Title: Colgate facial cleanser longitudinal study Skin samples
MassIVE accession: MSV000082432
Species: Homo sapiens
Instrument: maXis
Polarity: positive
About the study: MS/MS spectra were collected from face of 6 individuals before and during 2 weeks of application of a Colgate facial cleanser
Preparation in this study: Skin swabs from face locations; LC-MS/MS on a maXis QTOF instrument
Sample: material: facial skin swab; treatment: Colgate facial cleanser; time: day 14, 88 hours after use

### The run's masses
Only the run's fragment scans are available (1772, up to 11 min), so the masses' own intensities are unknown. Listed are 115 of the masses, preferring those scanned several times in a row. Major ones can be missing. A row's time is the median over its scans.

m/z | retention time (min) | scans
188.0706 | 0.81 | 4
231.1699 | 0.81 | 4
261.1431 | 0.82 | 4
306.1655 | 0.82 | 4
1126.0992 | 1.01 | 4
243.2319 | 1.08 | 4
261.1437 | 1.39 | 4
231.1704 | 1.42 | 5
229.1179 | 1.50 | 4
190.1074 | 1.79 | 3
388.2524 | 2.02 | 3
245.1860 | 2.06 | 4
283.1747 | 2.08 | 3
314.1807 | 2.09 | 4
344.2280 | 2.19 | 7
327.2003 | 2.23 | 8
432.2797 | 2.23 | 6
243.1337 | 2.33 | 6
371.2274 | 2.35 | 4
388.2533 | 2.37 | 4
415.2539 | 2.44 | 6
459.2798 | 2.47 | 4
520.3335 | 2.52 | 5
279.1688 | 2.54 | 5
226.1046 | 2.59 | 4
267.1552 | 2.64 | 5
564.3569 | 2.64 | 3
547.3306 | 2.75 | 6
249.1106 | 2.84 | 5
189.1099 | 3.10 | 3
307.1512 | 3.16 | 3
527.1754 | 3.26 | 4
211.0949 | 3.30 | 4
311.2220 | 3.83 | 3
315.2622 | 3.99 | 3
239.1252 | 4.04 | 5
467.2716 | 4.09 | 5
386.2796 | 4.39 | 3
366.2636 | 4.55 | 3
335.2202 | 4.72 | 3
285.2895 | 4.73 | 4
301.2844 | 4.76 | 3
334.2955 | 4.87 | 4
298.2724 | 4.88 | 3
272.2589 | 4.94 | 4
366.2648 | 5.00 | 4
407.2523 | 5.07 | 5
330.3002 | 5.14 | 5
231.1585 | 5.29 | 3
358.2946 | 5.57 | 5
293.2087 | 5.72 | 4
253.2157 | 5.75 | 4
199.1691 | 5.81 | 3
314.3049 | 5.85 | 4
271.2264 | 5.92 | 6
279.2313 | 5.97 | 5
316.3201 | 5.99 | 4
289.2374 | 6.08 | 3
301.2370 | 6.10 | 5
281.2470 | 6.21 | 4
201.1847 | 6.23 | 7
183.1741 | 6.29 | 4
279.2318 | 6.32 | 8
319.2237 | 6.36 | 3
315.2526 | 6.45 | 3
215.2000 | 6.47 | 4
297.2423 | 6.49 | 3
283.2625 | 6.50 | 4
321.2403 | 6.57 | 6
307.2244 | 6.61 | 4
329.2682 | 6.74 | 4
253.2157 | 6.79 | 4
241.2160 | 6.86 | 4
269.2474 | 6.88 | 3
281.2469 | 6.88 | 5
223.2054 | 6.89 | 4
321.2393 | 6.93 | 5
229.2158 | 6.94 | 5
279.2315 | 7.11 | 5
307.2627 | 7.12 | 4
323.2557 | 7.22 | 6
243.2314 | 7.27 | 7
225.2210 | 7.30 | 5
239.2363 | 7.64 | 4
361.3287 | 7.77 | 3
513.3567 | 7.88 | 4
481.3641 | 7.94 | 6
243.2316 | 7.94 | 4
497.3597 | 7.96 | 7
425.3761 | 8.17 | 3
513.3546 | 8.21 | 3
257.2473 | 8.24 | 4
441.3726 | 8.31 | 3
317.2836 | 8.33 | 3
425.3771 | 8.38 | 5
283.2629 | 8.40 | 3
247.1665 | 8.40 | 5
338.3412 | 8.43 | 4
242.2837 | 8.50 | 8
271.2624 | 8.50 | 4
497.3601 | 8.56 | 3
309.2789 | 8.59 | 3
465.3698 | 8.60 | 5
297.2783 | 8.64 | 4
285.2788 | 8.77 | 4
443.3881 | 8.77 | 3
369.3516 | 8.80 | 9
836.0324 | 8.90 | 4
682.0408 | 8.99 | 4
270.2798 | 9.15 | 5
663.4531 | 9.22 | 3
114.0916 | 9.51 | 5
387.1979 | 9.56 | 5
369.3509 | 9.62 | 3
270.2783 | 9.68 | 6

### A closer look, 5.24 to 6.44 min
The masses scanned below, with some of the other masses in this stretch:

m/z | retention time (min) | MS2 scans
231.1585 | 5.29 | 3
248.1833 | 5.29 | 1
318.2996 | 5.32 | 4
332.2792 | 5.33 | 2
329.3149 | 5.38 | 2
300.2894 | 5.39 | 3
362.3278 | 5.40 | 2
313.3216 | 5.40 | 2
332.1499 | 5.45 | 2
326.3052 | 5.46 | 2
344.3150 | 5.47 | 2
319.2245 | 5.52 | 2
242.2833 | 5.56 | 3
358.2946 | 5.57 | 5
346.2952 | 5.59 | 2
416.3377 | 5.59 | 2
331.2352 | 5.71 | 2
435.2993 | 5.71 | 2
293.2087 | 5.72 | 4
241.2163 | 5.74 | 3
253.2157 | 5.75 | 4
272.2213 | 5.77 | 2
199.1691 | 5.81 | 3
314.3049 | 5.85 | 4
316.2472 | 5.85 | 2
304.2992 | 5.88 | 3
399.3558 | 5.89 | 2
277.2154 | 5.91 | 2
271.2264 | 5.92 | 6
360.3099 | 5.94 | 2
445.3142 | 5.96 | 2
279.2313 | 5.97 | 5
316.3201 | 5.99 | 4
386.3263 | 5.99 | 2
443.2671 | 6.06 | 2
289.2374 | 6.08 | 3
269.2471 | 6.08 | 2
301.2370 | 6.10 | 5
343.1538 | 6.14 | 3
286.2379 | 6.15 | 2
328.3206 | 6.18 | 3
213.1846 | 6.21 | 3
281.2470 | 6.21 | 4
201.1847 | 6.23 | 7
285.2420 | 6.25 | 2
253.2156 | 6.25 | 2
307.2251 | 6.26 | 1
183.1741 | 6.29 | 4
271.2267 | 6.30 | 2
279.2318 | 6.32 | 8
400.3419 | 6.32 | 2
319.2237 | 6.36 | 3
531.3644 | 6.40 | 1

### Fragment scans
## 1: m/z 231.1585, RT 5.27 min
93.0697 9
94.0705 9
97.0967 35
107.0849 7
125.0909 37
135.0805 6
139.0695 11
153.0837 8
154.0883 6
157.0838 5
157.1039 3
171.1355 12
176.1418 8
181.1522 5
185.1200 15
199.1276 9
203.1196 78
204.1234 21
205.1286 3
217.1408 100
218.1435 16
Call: C12H23O4+; most likely C12H22O4 as [M+H]+. No structure assigned. Much of the strong signal is not assigned to this ion.

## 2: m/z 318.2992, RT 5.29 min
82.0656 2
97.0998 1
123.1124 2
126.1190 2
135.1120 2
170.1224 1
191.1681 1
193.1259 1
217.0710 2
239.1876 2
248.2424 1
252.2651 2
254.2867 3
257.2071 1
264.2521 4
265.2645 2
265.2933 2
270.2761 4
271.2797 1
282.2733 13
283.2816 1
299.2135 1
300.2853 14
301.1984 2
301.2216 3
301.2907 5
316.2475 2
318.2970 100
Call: Best ion formula, uncertain: C18H40NO3+.

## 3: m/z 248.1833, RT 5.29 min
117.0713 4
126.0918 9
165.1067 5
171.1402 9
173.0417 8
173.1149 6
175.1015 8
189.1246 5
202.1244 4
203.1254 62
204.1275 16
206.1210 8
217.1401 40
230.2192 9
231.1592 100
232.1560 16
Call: Elutes with scan 1, and together they fit one molecule, C12H22O4, as [M+H]+ there and [M+NH4]+ here. So this ion is probably C12H26NO4+.

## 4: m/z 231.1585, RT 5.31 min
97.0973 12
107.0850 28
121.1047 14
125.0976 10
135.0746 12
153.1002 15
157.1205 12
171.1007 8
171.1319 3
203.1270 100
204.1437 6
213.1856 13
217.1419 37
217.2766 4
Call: C12H23O4+; most likely C12H22O4 as [M+H]+. No structure assigned.
Annotated peaks:
- 107.0850 = C8H11+
- 171.1007 = C9H15O3+
- 203.1270 = C10H19O4+
- 217.1419 = C11H21O4+
Possible structures for C12H22O4 [M+H]+ (probability):
- 9-O-ethyl 1-O-methyl nonanedioate, CCOC(=O)CCCCCCCC(=O)OC, p=0.43
- 10-ethoxy-10-oxodecanoic acid, CCOC(=O)CCCCCCCCC(=O)O, p=0.16
- ethyl 8-acetyloxyoctanoate, CCOC(=O)CCCCCCCOC(C)=O, p=0.05
- ethyl 5-acetyloxyoctanoate, CCCC(CCCC(=O)OCC)OC(C)=O, p=0.05
- something else, p=0.31

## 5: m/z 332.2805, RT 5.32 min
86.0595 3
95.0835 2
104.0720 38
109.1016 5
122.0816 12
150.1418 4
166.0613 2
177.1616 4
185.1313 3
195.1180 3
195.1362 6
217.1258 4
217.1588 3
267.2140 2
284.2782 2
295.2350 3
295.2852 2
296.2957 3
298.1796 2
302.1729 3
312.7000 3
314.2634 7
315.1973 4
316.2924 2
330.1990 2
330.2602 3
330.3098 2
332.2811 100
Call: Best ion formula, uncertain: C18H38NO4+.

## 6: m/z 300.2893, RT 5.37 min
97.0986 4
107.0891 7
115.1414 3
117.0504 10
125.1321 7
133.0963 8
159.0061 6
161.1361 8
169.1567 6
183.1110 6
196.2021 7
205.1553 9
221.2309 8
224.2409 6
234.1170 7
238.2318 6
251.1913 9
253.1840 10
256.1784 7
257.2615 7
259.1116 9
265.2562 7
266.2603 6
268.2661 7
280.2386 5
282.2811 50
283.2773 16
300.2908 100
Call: Ion formula C18H38NO2+; adduct and structure open.

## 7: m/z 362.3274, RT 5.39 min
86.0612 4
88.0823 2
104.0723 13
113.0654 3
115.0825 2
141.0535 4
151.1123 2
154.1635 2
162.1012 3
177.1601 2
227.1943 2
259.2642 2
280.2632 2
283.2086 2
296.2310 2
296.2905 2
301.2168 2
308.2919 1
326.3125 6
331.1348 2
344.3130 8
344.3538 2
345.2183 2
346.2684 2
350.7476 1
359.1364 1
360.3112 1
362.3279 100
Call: Best ion formula, uncertain: C20H44NO4+. A better scan would help confirm this.

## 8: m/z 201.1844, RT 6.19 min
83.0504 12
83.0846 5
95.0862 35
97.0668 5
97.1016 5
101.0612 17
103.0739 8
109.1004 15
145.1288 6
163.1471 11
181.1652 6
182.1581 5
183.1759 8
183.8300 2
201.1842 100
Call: C12H25O2+; most likely C12H24O2 as [M+H]+. No structure assigned.

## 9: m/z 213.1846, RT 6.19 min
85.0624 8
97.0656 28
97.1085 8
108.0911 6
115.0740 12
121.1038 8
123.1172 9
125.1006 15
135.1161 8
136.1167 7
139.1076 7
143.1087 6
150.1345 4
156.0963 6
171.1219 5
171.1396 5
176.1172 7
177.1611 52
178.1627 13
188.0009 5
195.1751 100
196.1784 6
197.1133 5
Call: [M+H]+ of C13H24O2; probably delta-Tridecalactone, CCCCCCCCC1CCCC(=O)O1 or a near isomer. Likely class: Lactones. A better scan would help confirm this.
Annotated peaks:
- 97.0656 = C6H9O+
- 115.0740 = C6H11O2+
- 123.1172 = C9H15+
- 135.1161 = C10H15+
- 195.1751 = C13H23O+
Possible structures for C13H24O2 [M+H]+ (probability):
- delta-Tridecalactone, CCCCCCCCC1CCCC(=O)O1, p=0.40
- 6-heptyl-5-methyloxan-2-one, CCCCCCCC1OC(=O)CCC1C, p=0.04
- 8-hexyloxocan-2-one, CCCCCCC1CCCCCC(=O)O1, p=0.03
- something else, p=0.53

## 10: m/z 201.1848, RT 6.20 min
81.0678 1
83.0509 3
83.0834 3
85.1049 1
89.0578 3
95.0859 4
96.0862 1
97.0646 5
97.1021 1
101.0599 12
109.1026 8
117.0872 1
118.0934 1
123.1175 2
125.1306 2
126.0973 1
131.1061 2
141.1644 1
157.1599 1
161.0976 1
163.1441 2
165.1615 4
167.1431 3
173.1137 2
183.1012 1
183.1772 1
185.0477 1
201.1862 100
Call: Ion formula C12H25O2+; adduct and structure open. A better scan would help confirm this.

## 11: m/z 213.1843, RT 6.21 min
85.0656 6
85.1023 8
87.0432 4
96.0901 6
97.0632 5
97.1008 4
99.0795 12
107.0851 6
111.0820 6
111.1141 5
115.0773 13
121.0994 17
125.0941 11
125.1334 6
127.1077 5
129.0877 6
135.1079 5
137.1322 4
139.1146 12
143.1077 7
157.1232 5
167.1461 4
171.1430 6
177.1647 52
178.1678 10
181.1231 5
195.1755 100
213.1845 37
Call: Ion formula C13H25O2+; adduct and structure open. A better scan would help confirm this.

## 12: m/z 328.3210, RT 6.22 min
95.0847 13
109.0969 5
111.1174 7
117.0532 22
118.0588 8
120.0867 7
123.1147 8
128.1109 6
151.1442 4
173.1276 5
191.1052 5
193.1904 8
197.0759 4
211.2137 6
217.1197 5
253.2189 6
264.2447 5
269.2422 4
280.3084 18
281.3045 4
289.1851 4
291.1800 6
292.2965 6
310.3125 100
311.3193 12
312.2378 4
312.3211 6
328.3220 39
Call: C20H42NO2+; most likely C20H41NO2 as [M+H]+. No structure assigned.

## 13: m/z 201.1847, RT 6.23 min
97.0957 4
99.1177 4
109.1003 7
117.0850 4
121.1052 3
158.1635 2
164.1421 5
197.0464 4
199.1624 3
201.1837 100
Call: Best ion formula, uncertain: C12H25O2+.

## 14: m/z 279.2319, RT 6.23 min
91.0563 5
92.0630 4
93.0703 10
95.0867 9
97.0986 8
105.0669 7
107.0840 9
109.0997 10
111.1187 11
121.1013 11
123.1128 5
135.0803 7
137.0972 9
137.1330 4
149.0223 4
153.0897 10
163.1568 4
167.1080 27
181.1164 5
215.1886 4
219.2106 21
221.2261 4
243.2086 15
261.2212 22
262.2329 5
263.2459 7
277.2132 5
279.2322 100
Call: Ion formula C18H31O2+; adduct and structure open.

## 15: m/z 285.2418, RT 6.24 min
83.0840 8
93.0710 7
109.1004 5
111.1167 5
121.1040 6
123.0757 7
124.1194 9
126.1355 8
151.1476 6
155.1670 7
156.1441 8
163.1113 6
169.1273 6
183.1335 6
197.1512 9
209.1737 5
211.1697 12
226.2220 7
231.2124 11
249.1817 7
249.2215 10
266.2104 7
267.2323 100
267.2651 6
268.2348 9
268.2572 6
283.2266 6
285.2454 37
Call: C17H33O3+; most likely C17H32O3 as [M+H]+. No structure assigned.
Annotated peaks:
- 83.0840 = C6H11+
- 93.0710 = C7H9+
- 109.1004 = C8H13+
- 111.1167 = C8H15+
- 151.1476 = C11H19+
- 211.1697 = C13H23O2+
- 249.2215 = C17H29O+
- 267.2323 = C17H31O2+

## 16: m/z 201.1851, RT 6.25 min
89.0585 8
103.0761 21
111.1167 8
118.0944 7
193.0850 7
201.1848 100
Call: C12H25O2+; most likely C12H24O2 as [M+H]+. No structure assigned.
Annotated peaks:
- 103.0761 = C5H11O2+
- 111.1167 = C8H15+
- 201.1848 = precursor
Possible structures for C12H24O2 [M+H]+ (probability):
- Decyl acetate, CCCCCCCCCCOC(C)=O, p=0.38
- Methyl undecanoate, CCCCCCCCCCC(=O)OC, p=0.10
- Dodecanoic acid, CCCCCCCCCCCC(=O)O, p=0.07
- something else, p=0.45

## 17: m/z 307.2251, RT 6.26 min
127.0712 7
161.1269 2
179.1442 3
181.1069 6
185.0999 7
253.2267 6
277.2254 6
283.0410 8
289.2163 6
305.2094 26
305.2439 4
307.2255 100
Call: Comes out with scan 15, and the two masses fit one molecule, C17H32O3, as [M+H]+ there and [M+Na]+ here. The ion is then C17H32NaO3+.

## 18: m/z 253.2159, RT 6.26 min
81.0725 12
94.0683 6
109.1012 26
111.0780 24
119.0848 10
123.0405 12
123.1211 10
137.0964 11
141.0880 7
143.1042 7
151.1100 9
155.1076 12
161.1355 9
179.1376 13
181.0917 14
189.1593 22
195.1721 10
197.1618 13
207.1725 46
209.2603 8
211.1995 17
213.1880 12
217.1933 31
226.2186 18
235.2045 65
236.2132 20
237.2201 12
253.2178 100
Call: Ion formula C16H29O2+; adduct and structure open.

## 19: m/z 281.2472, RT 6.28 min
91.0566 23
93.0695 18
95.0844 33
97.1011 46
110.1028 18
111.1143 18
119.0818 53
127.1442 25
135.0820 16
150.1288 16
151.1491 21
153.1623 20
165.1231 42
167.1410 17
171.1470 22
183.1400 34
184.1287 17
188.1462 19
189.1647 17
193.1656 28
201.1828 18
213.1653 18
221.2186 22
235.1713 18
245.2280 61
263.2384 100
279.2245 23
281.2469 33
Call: Ion formula C18H33O2+; adduct and structure open. Much of the strong signal is not assigned to this ion.

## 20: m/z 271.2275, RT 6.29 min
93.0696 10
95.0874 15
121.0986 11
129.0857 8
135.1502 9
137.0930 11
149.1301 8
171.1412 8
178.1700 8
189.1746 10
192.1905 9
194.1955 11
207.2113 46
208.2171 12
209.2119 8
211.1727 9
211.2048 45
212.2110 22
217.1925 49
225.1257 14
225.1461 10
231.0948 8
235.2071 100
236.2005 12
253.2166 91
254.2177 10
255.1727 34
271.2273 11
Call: Best ion formula, uncertain: C16H31O3+.

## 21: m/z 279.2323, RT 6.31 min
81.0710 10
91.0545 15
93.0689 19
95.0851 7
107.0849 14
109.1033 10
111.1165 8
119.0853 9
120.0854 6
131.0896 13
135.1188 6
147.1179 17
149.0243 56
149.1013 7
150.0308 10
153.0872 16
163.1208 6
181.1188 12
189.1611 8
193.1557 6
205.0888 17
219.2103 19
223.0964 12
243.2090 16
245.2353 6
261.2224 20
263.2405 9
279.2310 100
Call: Ion formula C18H31O2+; adduct and structure open.

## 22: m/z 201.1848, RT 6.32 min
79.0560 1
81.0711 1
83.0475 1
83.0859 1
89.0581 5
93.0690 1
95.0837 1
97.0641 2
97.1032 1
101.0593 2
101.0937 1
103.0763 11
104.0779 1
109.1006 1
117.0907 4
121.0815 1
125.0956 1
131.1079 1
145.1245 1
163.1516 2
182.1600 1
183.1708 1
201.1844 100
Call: C12H25O2+; most likely C12H24O2 as [M+H]+. No structure assigned. Likely class: Fatty Acyls.
Annotated peaks:
- 83.0859 = C6H11+
- 93.0690 = C7H9+
- 97.0641 = C6H9O+
- 101.0593 = C5H9O2+
- 103.0763 = C5H11O2+
- 109.1006 = C8H13+
- 117.0907 = C6H13O2+
- 201.1844 = precursor

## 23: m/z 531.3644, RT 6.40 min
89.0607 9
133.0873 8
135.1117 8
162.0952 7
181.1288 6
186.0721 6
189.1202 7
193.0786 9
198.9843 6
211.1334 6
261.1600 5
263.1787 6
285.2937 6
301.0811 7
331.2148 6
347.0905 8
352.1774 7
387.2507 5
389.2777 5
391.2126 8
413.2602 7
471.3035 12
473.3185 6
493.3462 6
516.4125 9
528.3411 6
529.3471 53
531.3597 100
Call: Small ions: 135.1117 C5H15N2O2+, 89.0607 C4H9O2+.

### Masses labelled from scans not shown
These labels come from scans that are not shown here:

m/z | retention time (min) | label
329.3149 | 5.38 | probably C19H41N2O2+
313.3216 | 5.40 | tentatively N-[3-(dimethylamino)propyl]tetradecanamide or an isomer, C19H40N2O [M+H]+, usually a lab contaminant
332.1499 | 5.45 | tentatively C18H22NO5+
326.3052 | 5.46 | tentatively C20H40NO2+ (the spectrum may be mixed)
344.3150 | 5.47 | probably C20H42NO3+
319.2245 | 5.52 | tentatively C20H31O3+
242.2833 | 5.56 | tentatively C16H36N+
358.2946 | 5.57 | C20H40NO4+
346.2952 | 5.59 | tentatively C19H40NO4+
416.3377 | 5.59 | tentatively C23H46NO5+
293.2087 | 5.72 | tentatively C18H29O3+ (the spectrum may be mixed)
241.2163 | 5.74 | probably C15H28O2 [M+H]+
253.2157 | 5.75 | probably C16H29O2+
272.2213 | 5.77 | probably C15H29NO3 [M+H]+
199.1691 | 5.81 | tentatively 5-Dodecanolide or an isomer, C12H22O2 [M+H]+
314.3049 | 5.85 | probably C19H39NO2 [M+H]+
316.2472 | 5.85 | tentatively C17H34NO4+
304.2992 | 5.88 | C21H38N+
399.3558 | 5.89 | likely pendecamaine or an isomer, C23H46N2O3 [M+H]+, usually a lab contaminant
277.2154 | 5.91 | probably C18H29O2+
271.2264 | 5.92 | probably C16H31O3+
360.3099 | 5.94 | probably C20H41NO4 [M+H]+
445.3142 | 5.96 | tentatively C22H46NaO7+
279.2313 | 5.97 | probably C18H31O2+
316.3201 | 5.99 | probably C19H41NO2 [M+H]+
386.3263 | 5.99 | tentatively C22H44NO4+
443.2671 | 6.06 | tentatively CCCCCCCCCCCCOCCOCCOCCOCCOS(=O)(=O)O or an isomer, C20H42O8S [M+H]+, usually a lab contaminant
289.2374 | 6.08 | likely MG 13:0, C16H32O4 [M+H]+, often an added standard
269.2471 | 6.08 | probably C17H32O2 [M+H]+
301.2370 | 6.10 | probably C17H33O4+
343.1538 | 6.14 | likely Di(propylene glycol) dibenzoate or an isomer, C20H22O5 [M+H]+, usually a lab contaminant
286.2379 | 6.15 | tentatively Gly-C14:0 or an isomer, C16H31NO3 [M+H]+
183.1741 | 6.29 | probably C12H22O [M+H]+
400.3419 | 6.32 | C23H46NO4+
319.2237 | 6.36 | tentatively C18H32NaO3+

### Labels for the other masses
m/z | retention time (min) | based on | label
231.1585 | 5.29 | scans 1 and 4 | probably C12H22O4 [M+H]+ (the spectrum may be mixed)
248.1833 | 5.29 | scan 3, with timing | probably [M+NH4]+ of the molecule that gives 231.1585 (C12H22O4)
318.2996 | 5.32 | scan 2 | tentatively C18H40NO3+
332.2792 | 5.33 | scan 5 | tentatively C18H38NO4+
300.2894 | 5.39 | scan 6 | probably C18H38NO2+
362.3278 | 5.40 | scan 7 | tentatively C20H44NO4+
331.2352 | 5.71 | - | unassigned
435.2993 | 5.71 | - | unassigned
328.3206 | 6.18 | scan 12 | probably C20H41NO2 [M+H]+
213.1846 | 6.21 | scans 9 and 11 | likely delta-Tridecalactone or an isomer, C13H24O2 [M+H]+
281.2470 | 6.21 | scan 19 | probably C18H33O2+ (the spectrum may be mixed)
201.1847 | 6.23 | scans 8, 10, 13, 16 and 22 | probably C12H24O2 [M+H]+
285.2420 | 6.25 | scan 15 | probably C17H32O3 [M+H]+
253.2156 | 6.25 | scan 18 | probably C16H29O2+
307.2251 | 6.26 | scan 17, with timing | probably [M+Na]+ of the molecule that gives 285.2420 (C17H32O3)
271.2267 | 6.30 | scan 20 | tentatively C16H31O3+
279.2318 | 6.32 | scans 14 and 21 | probably C18H31O2+
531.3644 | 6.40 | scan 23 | unassigned

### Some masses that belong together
- At 5.29 min, 2 masses probably come from one molecule, C12H22O4: 231.1585 [M+H]+ and 248.1833 [M+NH4]+.
- At 6.25 min, 2 masses probably come from one molecule, C17H32O3: 285.2420 [M+H]+ and 307.2251 [M+Na]+.